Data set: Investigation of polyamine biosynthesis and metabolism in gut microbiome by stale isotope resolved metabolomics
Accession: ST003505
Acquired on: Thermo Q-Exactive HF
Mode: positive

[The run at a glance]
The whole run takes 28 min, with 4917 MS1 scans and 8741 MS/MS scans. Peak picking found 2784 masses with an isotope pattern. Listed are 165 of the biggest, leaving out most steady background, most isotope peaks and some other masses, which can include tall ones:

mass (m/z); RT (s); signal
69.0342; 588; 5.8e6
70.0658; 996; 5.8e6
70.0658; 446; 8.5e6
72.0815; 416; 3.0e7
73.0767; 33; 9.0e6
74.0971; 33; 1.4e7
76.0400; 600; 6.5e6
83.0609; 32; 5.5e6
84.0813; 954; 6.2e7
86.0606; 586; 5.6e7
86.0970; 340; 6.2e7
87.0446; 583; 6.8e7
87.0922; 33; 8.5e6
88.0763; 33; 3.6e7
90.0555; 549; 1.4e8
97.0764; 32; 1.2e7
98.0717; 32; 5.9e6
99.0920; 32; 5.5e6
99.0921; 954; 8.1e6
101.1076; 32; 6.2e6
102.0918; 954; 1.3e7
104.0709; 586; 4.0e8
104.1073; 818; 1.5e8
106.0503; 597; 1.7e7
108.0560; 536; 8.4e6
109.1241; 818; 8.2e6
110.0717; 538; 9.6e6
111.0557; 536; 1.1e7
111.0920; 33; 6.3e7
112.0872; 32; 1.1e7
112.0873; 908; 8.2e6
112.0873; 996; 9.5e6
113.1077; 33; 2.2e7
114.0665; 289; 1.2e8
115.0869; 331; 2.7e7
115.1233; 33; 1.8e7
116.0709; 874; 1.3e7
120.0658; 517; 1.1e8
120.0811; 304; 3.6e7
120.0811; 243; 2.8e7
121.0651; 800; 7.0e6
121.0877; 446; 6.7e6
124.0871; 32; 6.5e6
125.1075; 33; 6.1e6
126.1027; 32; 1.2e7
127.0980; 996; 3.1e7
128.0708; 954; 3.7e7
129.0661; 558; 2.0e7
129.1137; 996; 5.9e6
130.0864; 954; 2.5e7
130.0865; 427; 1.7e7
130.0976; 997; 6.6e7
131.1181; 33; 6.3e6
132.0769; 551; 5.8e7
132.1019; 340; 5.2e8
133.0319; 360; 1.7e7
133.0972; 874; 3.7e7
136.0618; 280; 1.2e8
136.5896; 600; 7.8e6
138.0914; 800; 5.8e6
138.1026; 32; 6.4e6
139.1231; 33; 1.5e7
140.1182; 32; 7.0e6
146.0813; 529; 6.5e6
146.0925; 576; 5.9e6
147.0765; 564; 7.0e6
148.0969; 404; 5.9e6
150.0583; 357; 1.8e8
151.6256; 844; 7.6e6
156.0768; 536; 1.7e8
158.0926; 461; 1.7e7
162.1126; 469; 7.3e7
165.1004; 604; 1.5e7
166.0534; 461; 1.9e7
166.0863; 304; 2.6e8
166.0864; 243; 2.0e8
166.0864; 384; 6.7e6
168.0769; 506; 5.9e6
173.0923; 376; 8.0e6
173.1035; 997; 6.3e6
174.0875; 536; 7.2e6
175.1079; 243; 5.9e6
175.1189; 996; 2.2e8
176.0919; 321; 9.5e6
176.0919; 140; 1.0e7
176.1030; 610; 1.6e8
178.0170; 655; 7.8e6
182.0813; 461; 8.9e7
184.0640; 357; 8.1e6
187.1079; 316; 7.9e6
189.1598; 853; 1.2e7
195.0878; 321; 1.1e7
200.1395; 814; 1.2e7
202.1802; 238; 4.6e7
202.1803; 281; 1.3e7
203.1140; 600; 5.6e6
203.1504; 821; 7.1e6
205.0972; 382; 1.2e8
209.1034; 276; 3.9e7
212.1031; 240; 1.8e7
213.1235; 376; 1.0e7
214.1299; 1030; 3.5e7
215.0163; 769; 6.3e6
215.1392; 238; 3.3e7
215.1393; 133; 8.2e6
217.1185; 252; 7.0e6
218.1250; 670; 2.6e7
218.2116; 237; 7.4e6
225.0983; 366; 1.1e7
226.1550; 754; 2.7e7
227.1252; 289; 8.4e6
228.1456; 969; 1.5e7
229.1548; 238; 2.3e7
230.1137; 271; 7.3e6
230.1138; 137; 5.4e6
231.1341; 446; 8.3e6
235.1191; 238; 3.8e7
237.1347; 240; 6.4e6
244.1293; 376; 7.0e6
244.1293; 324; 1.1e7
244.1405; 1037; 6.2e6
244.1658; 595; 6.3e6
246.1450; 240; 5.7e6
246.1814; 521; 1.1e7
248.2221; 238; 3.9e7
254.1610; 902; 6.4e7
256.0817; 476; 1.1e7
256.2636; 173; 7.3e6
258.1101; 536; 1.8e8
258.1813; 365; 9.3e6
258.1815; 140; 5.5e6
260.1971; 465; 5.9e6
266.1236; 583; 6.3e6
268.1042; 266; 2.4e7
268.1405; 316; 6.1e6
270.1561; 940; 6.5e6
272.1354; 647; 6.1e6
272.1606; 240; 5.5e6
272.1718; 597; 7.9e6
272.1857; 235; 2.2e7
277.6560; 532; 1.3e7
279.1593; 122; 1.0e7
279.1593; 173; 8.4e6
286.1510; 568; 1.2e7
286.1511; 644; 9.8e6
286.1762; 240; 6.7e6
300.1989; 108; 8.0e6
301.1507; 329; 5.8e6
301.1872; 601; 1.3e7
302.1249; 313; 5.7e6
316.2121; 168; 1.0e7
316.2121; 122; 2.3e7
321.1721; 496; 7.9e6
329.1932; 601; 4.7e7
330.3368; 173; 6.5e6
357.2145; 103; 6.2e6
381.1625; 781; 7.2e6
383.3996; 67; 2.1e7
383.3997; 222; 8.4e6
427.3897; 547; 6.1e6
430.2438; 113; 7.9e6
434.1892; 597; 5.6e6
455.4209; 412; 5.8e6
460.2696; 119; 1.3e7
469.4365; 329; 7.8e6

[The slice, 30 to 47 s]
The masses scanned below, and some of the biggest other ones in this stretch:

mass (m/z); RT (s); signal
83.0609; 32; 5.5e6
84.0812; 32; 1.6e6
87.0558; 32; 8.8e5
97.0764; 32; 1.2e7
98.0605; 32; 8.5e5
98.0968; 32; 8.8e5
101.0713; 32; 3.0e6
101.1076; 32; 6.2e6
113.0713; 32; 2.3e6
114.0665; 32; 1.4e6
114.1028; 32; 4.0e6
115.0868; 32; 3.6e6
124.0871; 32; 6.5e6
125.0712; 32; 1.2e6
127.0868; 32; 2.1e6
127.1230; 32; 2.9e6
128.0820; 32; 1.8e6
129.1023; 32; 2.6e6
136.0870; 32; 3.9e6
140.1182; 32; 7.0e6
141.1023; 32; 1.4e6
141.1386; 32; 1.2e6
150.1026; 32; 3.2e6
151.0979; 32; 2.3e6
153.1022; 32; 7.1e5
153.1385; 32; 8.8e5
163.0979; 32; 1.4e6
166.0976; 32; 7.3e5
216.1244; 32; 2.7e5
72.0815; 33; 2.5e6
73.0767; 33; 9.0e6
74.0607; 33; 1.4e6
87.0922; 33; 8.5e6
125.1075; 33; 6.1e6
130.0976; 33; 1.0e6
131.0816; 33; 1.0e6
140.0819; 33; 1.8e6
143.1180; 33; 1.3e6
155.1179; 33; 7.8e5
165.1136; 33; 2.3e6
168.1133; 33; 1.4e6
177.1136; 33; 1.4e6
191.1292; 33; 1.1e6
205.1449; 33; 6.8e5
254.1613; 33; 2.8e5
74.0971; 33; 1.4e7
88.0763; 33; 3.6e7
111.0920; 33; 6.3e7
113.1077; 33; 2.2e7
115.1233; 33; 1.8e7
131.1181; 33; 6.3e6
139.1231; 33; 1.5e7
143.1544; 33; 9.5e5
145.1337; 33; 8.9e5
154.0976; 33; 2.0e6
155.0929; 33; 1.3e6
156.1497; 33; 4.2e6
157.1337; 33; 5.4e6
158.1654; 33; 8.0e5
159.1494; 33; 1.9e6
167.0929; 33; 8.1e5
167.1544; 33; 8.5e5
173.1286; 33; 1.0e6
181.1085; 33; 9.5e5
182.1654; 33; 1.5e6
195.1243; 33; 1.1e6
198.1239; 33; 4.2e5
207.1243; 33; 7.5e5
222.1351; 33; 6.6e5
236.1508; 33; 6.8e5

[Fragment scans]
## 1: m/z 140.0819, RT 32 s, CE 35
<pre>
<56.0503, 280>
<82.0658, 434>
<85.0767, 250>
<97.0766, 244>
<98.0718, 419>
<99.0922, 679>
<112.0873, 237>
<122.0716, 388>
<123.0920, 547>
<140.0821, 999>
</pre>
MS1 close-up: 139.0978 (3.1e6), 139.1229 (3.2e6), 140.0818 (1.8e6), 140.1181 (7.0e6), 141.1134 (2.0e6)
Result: Ion C6H10N3O+, likely [M+H]+ of C6H9N3O; structure open. This scan alone may not settle the call. The spectrum may be mixed.
Assigned peaks: m/z 56.0503 C3H6N+ (loss of C3H4N2O); m/z 82.0658 C5H8N+ (loss of CH2N2O); m/z 85.0767 C4H9N2+ (loss of C2HNO); m/z 97.0766 C5H9N2+ (loss of HNCO); m/z 98.0718 C4H8N3+ (loss of C2H2O); m/z 112.0873 C5H10N3+ (loss of CO); m/z 122.0716 C6H8N3+ (loss of H2O); m/z 140.0821 C6H10N3O+ (precursor)
Chance of each structure for C6H9N3O [M+H]+: 4-Amino-5-hydroxymethyl-2-methylpyrimidine, Cc1ncc(CO)c(=N)[nH]1, p=0.27; histidinal, NC(C=O)Cc1c[nH]cn1, p=0.03; something else, p=0.70

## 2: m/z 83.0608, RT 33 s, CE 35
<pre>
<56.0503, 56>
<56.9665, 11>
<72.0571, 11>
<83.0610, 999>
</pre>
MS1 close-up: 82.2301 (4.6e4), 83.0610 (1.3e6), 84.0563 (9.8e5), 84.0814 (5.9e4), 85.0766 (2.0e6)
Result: Ion formula probably C4H7N2+.
Assigned peaks: m/z 56.0503 C3H6N+ (loss of HCN); m/z 83.0610 C4H7N2+ (precursor)
Chance of each structure for C4H6N2 [M+H]+: Fomepizole, Cc1cn[nH]c1, p=0.41; something else, p=0.59

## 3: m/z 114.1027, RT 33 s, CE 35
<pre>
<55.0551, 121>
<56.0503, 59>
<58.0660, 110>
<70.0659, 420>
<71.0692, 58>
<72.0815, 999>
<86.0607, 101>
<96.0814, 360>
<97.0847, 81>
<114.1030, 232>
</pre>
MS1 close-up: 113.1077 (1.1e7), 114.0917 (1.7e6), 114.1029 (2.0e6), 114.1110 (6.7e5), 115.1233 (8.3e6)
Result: The ion is C5H12N3+.
Assigned peaks: m/z 55.0551 C4H7+ (loss of CH5N3); m/z 56.0503 C3H6N+ (loss of C2H6N2); m/z 58.0660 C3H8N+ (loss of C2H4N2); m/z 70.0659 C4H8N+ (loss of CH4N2); m/z 72.0815 C4H10N+ (loss of CH2N2); m/z 114.1030 C5H12N3+ (precursor)

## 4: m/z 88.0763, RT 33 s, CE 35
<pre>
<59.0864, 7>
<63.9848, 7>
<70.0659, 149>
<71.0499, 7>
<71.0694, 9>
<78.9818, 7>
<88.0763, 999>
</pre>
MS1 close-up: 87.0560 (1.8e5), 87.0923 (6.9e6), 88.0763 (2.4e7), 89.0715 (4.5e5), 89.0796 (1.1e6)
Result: Neutral losses: H2O to 70.0659. Fragments with one fitting formula: 71.0499 C4H7O+, 70.0659 C4H8N+. Formula: undetermined. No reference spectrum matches.

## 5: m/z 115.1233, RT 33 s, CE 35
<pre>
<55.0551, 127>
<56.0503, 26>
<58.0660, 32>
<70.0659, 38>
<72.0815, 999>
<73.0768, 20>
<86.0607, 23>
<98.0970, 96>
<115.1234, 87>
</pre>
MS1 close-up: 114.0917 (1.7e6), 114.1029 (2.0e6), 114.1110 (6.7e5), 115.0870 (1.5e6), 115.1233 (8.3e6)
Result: Ion C6H15N2+, likely [M+H]+ of C6H14N2; structure open.
Assigned peaks: m/z 55.0551 C4H7+ (loss of C2H8N2); m/z 72.0815 C4H10N+ (loss of C2H5N); m/z 98.0970 C6H12N+ (loss of NH3); m/z 115.1234 C6H15N2+ (precursor)
Chance of each structure for C6H14N2 [M+H]+: 2,4,5-trimethylimidazolidine, CC1NC(C)C(C)N1, p=0.05; 2-methyl-1,3-diazepane, CC1NCCCCN1, p=0.04; N'-ethenylbutane-1,4-diamine, C=CNCCCCN, p=0.04; 2-(aziridin-1-yl)-2-methylpropan-1-amine, CC(C)(CN)N1CC1, p=0.03; something else, p=0.84

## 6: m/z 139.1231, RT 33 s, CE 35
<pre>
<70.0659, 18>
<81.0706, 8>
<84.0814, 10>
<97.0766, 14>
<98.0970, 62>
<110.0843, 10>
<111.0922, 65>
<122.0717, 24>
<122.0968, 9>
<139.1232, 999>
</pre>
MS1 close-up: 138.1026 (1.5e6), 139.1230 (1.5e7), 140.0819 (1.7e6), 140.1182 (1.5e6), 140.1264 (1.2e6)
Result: The ion is C8H15N2+.
Assigned peaks: m/z 70.0659 C4H8N+ (loss of C4H7N); m/z 81.0706 C6H9+ (loss of C2H6N2); m/z 84.0814 C5H10N+ (loss of C3H5N); m/z 97.0766 C5H9N2+ (loss of C3H6); m/z 98.0970 C6H12N+ (loss of C2H3N); m/z 111.0922 C6H11N2+ (loss of C2H4); m/z 122.0968 C8H12N+ (loss of NH3); m/z 139.1232 C8H15N2+ (precursor)

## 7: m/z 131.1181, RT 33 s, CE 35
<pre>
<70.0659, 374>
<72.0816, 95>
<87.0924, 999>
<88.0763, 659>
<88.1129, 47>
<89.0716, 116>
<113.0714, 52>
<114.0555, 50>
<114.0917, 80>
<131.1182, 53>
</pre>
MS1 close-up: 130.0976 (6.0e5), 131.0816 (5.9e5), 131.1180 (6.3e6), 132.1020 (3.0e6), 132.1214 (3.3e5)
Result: Ion C6H15N2O+, likely [M+H]+ of C6H14N2O; structure open.
Assigned peaks: m/z 70.0659 C4H8N+ (loss of C2H7NO); m/z 72.0816 C4H10N+ (loss of C2H5NO); m/z 87.0924 C4H11N2+ (loss of C2H4O); m/z 88.0763 C4H10NO+ (loss of C2H5N); m/z 88.1129 C5H14N+ (loss of HNCO); m/z 89.0716 C3H9N2O+ (loss of C3H6); m/z 114.0917 C6H12NO+ (loss of NH3); m/z 131.1182 C6H15N2O+ (precursor)

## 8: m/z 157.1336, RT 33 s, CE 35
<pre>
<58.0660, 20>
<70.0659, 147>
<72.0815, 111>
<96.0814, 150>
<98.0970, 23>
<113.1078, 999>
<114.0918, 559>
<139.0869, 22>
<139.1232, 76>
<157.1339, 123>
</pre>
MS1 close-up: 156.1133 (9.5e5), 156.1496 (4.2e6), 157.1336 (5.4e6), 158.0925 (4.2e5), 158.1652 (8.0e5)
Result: Ion C8H17N2O+, likely [M+H]+ of C8H16N2O; structure open.
Assigned peaks: m/z 70.0659 C4H8N+ (loss of C4H9NO); m/z 72.0815 C4H10N+ (loss of C4H7NO); m/z 96.0814 C6H10N+ (loss of C2H7NO); m/z 113.1078 C6H13N2+ (loss of C2H4O); m/z 114.0918 C6H12NO+ (loss of C2H5N); m/z 139.1232 C8H15N2+ (loss of H2O); m/z 157.1339 C8H17N2O+ (precursor)

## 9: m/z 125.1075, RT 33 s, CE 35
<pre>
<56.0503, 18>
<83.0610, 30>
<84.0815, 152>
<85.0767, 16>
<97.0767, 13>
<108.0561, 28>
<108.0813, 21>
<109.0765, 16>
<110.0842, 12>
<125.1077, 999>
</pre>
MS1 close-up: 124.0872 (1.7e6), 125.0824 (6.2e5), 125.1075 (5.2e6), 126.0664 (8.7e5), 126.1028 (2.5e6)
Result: The ion is C7H13N2+.
Assigned peaks: m/z 56.0503 C3H6N+ (loss of C4H7N); m/z 83.0610 C4H7N2+ (loss of C3H6); m/z 84.0815 C5H10N+ (loss of C2H3N); m/z 85.0767 C4H9N2+ (loss of C3H4); m/z 97.0767 C5H9N2+ (loss of C2H4); m/z 108.0813 C7H10N+ (loss of NH3); m/z 109.0765 C6H9N2+ (loss of CH4); m/z 125.1077 C7H13N2+ (precursor)

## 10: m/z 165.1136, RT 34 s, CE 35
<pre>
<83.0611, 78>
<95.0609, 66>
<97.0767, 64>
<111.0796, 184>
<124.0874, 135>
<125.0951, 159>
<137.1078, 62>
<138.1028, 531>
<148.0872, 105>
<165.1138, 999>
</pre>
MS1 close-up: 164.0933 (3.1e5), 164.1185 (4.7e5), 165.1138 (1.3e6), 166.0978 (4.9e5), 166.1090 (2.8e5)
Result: The ion is C8H13N4+.
Assigned peaks: m/z 83.0611 C4H7N2+ (loss of C4H6N2); m/z 95.0609 C5H7N2+ (loss of C3H6N2); m/z 97.0767 C5H9N2+ (loss of C3H4N2); m/z 124.0874 C6H10N3+ (loss of C2H3N); m/z 138.1028 C7H12N3+ (loss of HCN); m/z 148.0872 C8H10N3+ (loss of NH3); m/z 165.1138 C8H13N4+ (precursor)

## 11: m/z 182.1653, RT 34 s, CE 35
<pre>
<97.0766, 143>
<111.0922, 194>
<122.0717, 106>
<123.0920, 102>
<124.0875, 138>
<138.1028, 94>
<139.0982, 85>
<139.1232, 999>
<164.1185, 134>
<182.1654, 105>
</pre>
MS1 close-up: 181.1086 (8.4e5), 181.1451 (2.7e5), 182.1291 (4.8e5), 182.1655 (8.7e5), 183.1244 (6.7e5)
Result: Ion formula probably C10H20N3+. This spectrum alone may not be enough to confirm it. The spectrum may be mixed.
Assigned peaks: m/z 97.0766 C5H9N2+ (loss of C5H11N); m/z 111.0922 C6H11N2+ (loss of C4H9N); m/z 123.0920 C7H11N2+ (loss of C3H9N); m/z 124.0875 C6H10N3+ (loss of C4H10); m/z 138.1028 C7H12N3+ (loss of C3H8); m/z 139.1232 C8H15N2+ (loss of C2H5N); m/z 182.1654 C10H20N3+ (precursor)

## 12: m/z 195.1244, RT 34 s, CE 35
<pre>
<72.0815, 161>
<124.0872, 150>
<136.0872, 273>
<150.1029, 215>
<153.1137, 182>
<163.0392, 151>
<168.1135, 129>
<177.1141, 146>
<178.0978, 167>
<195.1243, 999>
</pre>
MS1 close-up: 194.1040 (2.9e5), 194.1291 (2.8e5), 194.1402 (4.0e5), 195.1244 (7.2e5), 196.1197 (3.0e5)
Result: Ion formula probably C9H15N4O+.
Assigned peaks: m/z 72.0815 C4H10N+ (loss of C5H5N3O); m/z 124.0872 C6H10N3+ (loss of C3H5NO); m/z 136.0872 C7H10N3+ (loss of C2H5NO); m/z 150.1029 C8H12N3+ (loss of CH3NO); m/z 153.1137 C7H13N4+ (loss of C2H2O); m/z 168.1135 C8H14N3O+ (loss of HCN); m/z 178.0978 C9H12N3O+ (loss of NH3); m/z 195.1243 C9H15N4O+ (precursor)

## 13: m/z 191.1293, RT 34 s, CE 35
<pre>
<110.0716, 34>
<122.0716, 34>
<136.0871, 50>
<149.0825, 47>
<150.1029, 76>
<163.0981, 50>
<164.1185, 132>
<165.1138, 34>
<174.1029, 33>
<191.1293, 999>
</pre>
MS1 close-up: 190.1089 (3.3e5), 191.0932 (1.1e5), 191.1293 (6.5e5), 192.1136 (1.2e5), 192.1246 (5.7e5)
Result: Ion formula probably C10H15N4+.
Assigned peaks: m/z 110.0716 C5H8N3+ (loss of C5H7N); m/z 122.0716 C6H8N3+ (loss of C4H7N); m/z 136.0871 C7H10N3+ (loss of C3H5N); m/z 149.0825 C7H9N4+ (loss of C3H6); m/z 150.1029 C8H12N3+ (loss of C2H3N); m/z 163.0981 C8H11N4+ (loss of C2H4); m/z 164.1185 C9H14N3+ (loss of HCN); m/z 165.1138 C8H13N4+ (loss of C2H2); m/z 174.1029 C10H12N3+ (loss of NH3); m/z 191.1293 C10H15N4+ (precursor)

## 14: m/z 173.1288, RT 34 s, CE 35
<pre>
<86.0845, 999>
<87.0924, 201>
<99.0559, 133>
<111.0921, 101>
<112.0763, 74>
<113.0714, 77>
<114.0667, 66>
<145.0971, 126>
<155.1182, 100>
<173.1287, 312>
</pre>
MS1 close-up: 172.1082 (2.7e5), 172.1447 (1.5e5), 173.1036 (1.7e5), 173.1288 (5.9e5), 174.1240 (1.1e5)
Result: Ion C8H17N2O2+, likely [M+H]+ of C8H16N2O2; structure open.
Assigned peaks: m/z 87.0924 C4H11N2+ (loss of C4H6O2); m/z 99.0559 C4H7N2O+ (loss of C4H10O); m/z 111.0921 C6H11N2+ (loss of C2H6O2); m/z 112.0763 C6H10NO+ (loss of C2H7NO); m/z 113.0714 C5H9N2O+ (loss of C3H8O); m/z 145.0971 C6H13N2O2+ (loss of C2H4); m/z 155.1182 C8H15N2O+ (loss of H2O); m/z 173.1287 C8H17N2O2+ (precursor)

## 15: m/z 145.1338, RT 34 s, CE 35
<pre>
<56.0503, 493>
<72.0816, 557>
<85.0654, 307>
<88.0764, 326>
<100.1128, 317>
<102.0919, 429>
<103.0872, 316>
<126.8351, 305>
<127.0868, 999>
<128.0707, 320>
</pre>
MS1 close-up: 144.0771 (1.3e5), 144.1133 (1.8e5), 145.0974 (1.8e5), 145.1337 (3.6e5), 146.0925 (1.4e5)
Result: Ion C7H17N2O+, likely [M+H]+ of C7H16N2O; structure open.
Assigned peaks: m/z 56.0503 C3H6N+ (loss of C4H11NO); m/z 72.0816 C4H10N+ (loss of C3H7NO); m/z 85.0654 C5H9O+ (loss of C2H8N2); m/z 88.0764 C4H10NO+ (loss of C3H7N); m/z 100.1128 C6H14N+ (loss of CH3NO); m/z 102.0919 C5H12NO+ (loss of C2H5N); m/z 103.0872 C4H11N2O+ (loss of C3H6)
Chance of each structure for C7H16N2O [M+H]+: Milacemide, CCCCCNCC(N)=O, p=0.13; something else, p=0.87

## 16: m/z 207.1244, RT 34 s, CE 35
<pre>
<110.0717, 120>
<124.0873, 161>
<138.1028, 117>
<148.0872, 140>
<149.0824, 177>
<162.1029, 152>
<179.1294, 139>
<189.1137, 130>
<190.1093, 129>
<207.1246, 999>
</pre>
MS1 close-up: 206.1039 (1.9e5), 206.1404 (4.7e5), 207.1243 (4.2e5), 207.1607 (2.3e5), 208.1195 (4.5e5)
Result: The ion is C10H15N4O+. This ion alone may not settle the call.
Assigned peaks: m/z 110.0717 C5H8N3+ (loss of C5H7NO); m/z 124.0873 C6H10N3+ (loss of C4H5NO); m/z 138.1028 C7H12N3+ (loss of C3H3NO); m/z 148.0872 C8H10N3+ (loss of C2H5NO); m/z 149.0824 C7H9N4+ (loss of C3H6O); m/z 162.1029 C9H12N3+ (loss of CH3NO); m/z 179.1294 C9H15N4+ (loss of CO); m/z 189.1137 C10H13N4+ (loss of H2O); m/z 207.1246 C10H15N4O+ (precursor)

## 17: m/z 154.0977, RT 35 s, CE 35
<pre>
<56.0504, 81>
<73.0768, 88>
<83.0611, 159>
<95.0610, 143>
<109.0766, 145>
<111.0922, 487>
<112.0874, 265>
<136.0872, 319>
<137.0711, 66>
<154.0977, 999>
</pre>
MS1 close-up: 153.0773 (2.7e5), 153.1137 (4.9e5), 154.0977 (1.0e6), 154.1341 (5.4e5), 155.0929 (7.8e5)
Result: The ion is C7H12N3O+.
Assigned peaks: m/z 56.0504 C3H6N+ (loss of C4H6N2O); m/z 73.0768 C3H9N2+ (loss of C4H3NO); m/z 83.0611 C4H7N2+ (loss of C3H5NO); m/z 95.0610 C5H7N2+ (loss of C2H5NO); m/z 109.0766 C6H9N2+ (loss of CH3NO); m/z 111.0922 C6H11N2+ (loss of HNCO); m/z 112.0874 C5H10N3+ (loss of C2H2O); m/z 136.0872 C7H10N3+ (loss of H2O); m/z 137.0711 C7H9N2O+ (loss of NH3); m/z 154.0977 C7H12N3O+ (precursor)

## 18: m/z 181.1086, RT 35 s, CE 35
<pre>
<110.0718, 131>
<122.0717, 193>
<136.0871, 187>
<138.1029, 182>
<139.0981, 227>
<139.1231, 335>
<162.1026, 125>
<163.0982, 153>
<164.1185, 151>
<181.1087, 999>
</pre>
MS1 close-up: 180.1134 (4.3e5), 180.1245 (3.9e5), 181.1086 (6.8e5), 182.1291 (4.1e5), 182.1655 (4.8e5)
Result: Ion formula probably C8H13N4O+.
Assigned peaks: m/z 110.0718 C5H8N3+ (loss of C3H5NO); m/z 122.0717 C6H8N3+ (loss of C2H5NO); m/z 136.0871 C7H10N3+ (loss of CH3NO); m/z 138.1029 C7H12N3+ (loss of HNCO); m/z 139.0981 C6H11N4+ (loss of C2H2O); m/z 163.0982 C8H11N4+ (loss of H2O); m/z 181.1087 C8H13N4O+ (precursor)

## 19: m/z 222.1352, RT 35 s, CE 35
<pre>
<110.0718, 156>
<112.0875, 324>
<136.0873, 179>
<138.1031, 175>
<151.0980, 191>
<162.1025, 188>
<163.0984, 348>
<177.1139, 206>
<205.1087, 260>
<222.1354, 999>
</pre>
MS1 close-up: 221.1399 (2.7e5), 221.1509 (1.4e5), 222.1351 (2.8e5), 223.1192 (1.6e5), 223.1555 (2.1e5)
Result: The ion is C10H16N5O+. This ion alone may not settle the call.
Assigned peaks: m/z 110.0718 C5H8N3+ (loss of C5H8N2O); m/z 112.0875 C5H10N3+ (loss of C5H6N2O); m/z 136.0873 C7H10N3+ (loss of C3H6N2O); m/z 138.1031 C7H12N3+ (loss of C3H4N2O); m/z 151.0980 C7H11N4+ (loss of C3H5NO); m/z 162.1025 C9H12N3+ (loss of CH4N2O); m/z 163.0984 C8H11N4+ (loss of C2H5NO); m/z 205.1087 C10H13N4O+ (loss of NH3); m/z 222.1354 C10H16N5O+ (precursor)

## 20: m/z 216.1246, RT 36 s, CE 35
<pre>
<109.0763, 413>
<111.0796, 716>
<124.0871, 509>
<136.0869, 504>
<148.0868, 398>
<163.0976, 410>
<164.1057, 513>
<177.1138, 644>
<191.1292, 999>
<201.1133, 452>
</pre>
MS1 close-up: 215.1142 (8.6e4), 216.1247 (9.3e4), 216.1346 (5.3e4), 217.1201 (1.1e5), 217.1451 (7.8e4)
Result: Fragments with one fitting formula: 136.0869 C7H10N3+, 124.0871 C6H10N3+, 109.0763 C6H9N2+. Formula: undetermined. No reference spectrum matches.

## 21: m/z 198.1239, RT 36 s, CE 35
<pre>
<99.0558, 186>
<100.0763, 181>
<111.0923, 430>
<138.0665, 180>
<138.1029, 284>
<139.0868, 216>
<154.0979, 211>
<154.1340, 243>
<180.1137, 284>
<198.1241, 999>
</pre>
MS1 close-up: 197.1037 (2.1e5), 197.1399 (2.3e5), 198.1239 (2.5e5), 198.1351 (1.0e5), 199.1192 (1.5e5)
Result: Ion C9H16N3O2+, likely [M+H]+ of C9H15N3O2; structure open. The spectrum may be mixed.
Assigned peaks: m/z 99.0558 C4H7N2O+ (loss of C5H9NO); m/z 100.0763 C5H10NO+ (loss of C4H6N2O); m/z 111.0923 C6H11N2+ (loss of C3H5NO2); m/z 138.0665 C6H8N3O+ (loss of C3H8O); m/z 138.1029 C7H12N3+ (loss of C2H4O2); m/z 139.0868 C7H11N2O+ (loss of C2H5NO); m/z 154.0979 C7H12N3O+ (loss of C2H4O); m/z 154.1340 C8H16N3+ (loss of CO2); m/z 180.1137 C9H14N3O+ (loss of H2O); m/z 198.1241 C9H16N3O2+ (precursor)

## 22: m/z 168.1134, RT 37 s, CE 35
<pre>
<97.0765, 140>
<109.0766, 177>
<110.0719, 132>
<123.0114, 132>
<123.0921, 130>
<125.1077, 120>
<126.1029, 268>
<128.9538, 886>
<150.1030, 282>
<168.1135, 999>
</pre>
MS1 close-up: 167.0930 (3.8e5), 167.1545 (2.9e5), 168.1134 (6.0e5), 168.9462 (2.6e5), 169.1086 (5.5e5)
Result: Ion C8H14N3O+, likely [M+H]+ of C8H13N3O; structure open.
Assigned peaks: m/z 97.0765 C5H9N2+ (loss of C3H5NO); m/z 109.0766 C6H9N2+ (loss of C2H5NO); m/z 110.0719 C5H8N3+ (loss of C3H6O); m/z 123.0921 C7H11N2+ (loss of CH3NO); m/z 125.1077 C7H13N2+ (loss of HNCO); m/z 126.1029 C6H12N3+ (loss of C2H2O); m/z 150.1030 C8H12N3+ (loss of H2O); m/z 168.1135 C8H14N3O+ (precursor)
Chance of each structure for C8H13N3O [M+H]+: CC(=O)N(C)CCc1c[nH]cn1 (in silico), p=0.15; something else, p=0.85

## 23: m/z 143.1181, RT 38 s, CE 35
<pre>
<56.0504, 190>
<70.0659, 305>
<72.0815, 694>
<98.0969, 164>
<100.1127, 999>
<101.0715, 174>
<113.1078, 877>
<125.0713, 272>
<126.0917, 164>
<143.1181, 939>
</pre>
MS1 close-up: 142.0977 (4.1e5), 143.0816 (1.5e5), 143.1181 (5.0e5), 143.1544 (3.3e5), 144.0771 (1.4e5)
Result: The ion is C7H15N2O+.
Assigned peaks: m/z 56.0504 C3H6N+ (loss of C4H9NO); m/z 70.0659 C4H8N+ (loss of C3H7NO); m/z 72.0815 C4H10N+ (loss of C3H5NO); m/z 98.0969 C6H12N+ (loss of CH3NO); m/z 100.1127 C6H14N+ (loss of HNCO); m/z 101.0715 C4H9N2O+ (loss of C3H6); m/z 113.1078 C6H13N2+ (loss of CH2O); m/z 126.0917 C7H12NO+ (loss of NH3); m/z 143.1181 C7H15N2O+ (precursor)

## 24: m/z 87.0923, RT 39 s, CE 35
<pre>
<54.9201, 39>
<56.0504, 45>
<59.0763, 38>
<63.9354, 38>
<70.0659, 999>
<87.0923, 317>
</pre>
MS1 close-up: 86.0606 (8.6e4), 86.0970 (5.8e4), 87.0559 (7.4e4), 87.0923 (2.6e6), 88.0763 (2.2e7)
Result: Comes out with scan 7, whose fragments include this mass, so it may be a piece formed before the scan. Without that clue: Neutral losses: NH3 to 70.0659. Fragments with one fitting formula: 70.0659 C4H8N+. Formula: undetermined. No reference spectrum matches.

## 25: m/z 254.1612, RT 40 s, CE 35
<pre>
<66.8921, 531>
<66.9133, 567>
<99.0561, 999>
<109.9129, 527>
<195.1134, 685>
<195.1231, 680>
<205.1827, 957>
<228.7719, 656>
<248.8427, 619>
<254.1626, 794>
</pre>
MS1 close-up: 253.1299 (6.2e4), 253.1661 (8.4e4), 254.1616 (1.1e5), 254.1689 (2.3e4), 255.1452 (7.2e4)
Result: Ion formula probably C11H20N5O2+. This ion alone may not settle the call.

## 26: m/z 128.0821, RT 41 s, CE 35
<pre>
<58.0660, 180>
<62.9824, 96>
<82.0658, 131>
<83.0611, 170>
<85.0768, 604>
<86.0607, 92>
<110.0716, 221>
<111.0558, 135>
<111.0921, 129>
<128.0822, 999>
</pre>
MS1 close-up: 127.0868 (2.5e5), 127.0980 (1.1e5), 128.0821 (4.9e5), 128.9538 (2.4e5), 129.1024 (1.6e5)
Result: The ion is C5H10N3O+.
Assigned peaks: m/z 58.0660 C3H8N+ (loss of C2H2N2O); m/z 83.0611 C4H7N2+ (loss of CH3NO); m/z 85.0768 C4H9N2+ (loss of HNCO); m/z 86.0607 C4H8NO+ (loss of CH2N2); m/z 110.0716 C5H8N3+ (loss of H2O); m/z 111.0558 C5H7N2O+ (loss of NH3); m/z 128.0822 C5H10N3O+ (precursor)

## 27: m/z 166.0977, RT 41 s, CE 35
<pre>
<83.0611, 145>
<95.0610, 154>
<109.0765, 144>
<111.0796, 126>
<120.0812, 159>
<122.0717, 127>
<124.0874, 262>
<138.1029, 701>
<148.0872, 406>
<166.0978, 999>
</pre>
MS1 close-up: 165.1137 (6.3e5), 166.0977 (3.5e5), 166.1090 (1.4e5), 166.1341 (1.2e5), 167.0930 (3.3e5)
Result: Ion formula probably C8H12N3O+.
Assigned peaks: m/z 83.0611 C4H7N2+ (loss of C4H5NO); m/z 95.0610 C5H7N2+ (loss of C3H5NO); m/z 109.0765 C6H9N2+ (loss of C2H3NO); m/z 122.0717 C6H8N3+ (loss of C2H4O); m/z 124.0874 C6H10N3+ (loss of C2H2O); m/z 138.1029 C7H12N3+ (loss of CO); m/z 148.0872 C8H10N3+ (loss of H2O); m/z 166.0978 C8H12N3O+ (precursor)

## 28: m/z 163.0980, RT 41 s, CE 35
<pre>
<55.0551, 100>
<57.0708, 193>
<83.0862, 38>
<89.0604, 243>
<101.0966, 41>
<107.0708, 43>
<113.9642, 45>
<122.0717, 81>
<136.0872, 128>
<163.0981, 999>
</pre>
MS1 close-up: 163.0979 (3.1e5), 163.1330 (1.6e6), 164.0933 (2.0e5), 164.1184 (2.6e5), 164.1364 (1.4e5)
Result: Comes out with scan 13, which has this ion among its fragments, so it may be a piece broken off in the ion source. Going by this scan only: The ion is C8H11N4+. This ion alone may not settle the call. The spectrum may be mixed.
Assigned peaks: m/z 55.0551 C4H7+ (loss of C4H4N4); m/z 57.0708 C4H9+ (loss of C4H2N4); m/z 122.0717 C6H8N3+ (loss of C2H3N); m/z 136.0872 C7H10N3+ (loss of HCN); m/z 163.0981 C8H11N4+ (precursor)

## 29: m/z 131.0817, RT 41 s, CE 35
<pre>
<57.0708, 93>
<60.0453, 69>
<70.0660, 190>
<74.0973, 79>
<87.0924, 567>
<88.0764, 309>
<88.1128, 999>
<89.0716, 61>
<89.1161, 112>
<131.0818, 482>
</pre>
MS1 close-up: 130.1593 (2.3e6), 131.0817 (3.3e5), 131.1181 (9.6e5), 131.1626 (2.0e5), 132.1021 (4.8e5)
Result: Ion C5H11N2O2+, likely [M+H]+ of C5H10N2O2; structure open. The spectrum may be mixed.

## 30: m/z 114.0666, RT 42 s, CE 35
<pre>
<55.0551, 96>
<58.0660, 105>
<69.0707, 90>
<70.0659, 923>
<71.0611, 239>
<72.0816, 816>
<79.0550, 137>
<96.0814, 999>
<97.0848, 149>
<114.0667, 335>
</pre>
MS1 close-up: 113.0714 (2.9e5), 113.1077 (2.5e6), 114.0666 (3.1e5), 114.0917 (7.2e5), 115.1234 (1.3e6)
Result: Ion C4H8N3O+, likely [M+H]+ of C4H7N3O; structure open. The spectrum may be mixed.

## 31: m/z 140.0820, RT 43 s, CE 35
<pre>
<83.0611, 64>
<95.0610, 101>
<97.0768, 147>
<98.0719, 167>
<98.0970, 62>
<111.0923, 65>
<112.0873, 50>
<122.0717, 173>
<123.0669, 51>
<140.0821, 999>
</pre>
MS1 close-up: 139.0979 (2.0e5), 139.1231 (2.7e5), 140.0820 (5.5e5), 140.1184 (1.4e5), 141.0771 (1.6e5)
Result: Ion C6H10N3O+, likely [M+H]+ of C6H9N3O; structure open.
Assigned peaks: m/z 83.0611 C4H7N2+ (loss of C2H3NO); m/z 95.0610 C5H7N2+ (loss of CH3NO); m/z 97.0768 C5H9N2+ (loss of HNCO); m/z 98.0719 C4H8N3+ (loss of C2H2O); m/z 112.0873 C5H10N3+ (loss of CO); m/z 122.0717 C6H8N3+ (loss of H2O); m/z 140.0821 C6H10N3O+ (precursor)

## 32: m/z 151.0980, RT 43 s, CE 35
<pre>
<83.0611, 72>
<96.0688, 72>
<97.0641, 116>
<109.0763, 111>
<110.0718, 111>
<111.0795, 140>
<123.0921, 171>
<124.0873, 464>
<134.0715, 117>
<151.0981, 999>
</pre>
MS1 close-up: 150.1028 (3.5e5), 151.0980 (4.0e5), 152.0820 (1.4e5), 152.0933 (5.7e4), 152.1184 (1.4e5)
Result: The ion is C7H11N4+.
Assigned peaks: m/z 83.0611 C4H7N2+ (loss of C3H4N2); m/z 109.0763 C6H9N2+ (loss of CH2N2); m/z 110.0718 C5H8N3+ (loss of C2H3N); m/z 124.0873 C6H10N3+ (loss of HCN); m/z 134.0715 C7H8N3+ (loss of NH3); m/z 151.0981 C7H11N4+ (precursor)

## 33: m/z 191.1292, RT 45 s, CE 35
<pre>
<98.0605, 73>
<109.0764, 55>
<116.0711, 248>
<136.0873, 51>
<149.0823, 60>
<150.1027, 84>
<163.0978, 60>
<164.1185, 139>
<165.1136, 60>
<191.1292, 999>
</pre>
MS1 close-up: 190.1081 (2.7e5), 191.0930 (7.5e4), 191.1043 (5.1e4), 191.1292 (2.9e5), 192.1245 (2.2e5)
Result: Ion formula probably C10H15N4+.
Assigned peaks: m/z 109.0764 C6H9N2+ (loss of C4H6N2); m/z 136.0873 C7H10N3+ (loss of C3H5N); m/z 149.0823 C7H9N4+ (loss of C3H6); m/z 150.1027 C8H12N3+ (loss of C2H3N); m/z 163.0978 C8H11N4+ (loss of C2H4); m/z 164.1185 C9H14N3+ (loss of HCN); m/z 165.1136 C8H13N4+ (loss of C2H2); m/z 191.1292 C10H15N4+ (precursor)

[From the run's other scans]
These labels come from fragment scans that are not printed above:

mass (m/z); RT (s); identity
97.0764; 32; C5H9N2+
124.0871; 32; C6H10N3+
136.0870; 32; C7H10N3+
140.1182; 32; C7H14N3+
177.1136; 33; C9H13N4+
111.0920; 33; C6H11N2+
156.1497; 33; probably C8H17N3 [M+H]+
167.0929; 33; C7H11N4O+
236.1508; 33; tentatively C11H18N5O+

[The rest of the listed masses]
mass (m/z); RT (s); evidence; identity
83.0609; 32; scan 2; tentatively C4H7N2+
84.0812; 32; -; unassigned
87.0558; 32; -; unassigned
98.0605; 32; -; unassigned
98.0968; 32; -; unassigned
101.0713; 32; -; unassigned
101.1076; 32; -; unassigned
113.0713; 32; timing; probably [M+H-H2O]+ of the molecule that gives 131.0816 (C5H10N2O2)
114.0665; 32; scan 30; probably C4H7N3O [M+H]+ (the spectrum may be mixed)
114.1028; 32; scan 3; C5H12N3+
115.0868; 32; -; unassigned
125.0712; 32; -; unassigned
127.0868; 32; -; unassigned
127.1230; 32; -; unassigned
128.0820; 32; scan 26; C5H10N3O+
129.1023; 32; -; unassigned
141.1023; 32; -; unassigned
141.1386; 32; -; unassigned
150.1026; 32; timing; probably [M+H-H2O]+ of the molecule that gives 168.1133 (C8H13N3O)
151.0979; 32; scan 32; C7H11N4+
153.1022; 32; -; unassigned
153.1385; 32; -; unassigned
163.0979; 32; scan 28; probably C8H11N4+ (the spectrum may be mixed)
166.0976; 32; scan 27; tentatively C8H12N3O+
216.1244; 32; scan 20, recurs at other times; unassigned (perhaps background, or a peak's tail)
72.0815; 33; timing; probably an in-source fragment of the molecule that gives 157.1337 (C8H16N2O)
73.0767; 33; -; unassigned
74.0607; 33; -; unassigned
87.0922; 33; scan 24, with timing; probably an in-source fragment of the molecule that gives 131.1181 (C6H14N2O)
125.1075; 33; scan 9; C7H13N2+
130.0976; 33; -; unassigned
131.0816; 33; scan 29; probably C5H10N2O2 [M+H]+ (the spectrum may be mixed)
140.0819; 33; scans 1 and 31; probably C6H9N3O [M+H]+ (the spectrum may be mixed)
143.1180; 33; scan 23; C7H15N2O+
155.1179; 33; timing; probably [M+H-H2O]+ of the molecule that gives 173.1286 (C8H16N2O2)
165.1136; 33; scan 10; C8H13N4+
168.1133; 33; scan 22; probably C8H13N3O [M+H]+
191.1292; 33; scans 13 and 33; tentatively C10H15N4+
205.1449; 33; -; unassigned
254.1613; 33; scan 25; tentatively C11H20N5O2+
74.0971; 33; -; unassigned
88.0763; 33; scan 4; unassigned
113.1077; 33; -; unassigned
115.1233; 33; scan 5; probably C6H14N2 [M+H]+
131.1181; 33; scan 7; probably C6H14N2O [M+H]+
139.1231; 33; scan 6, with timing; probably [M+H-H2O]+ of the molecule that gives 157.1337 (C8H16N2O)
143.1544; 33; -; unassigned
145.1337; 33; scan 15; probably C7H16N2O [M+H]+
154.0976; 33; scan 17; C7H12N3O+
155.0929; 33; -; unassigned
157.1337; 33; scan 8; probably C8H16N2O [M+H]+
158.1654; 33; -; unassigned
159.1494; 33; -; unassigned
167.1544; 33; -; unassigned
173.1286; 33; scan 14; probably C8H16N2O2 [M+H]+
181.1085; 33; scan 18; tentatively C8H13N4O+
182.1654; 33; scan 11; tentatively C10H20N3+ (the spectrum may be mixed)
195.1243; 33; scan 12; tentatively C9H15N4O+
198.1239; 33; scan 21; probably C9H15N3O2 [M+H]+ (the spectrum may be mixed)
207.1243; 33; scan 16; probably C10H15N4O+
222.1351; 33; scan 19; probably C10H16N5O+

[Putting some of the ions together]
- At 33 s, 2 masses probably come from one molecule, C8H13N3O: 168.1133 [M+H]+ and 150.1026 [M+H-H2O]+.
- At 33 s, 2 masses probably come from one molecule, C5H10N2O2: 131.0816 [M+H]+ and 113.0713 [M+H-H2O]+.
- At 33 s, 2 masses probably come from one molecule, C6H14N2O: 131.1181 [M+H]+ and 87.0922 fragment.
- At 33 s, 3 masses probably come from one molecule, C8H16N2O: 157.1337 [M+H]+, 139.1231 [M+H-H2O]+ and 72.0815 fragment.
- At 33 s, 2 masses probably come from one molecule, C8H16N2O2: 173.1286 [M+H]+ and 155.1179 [M+H-H2O]+.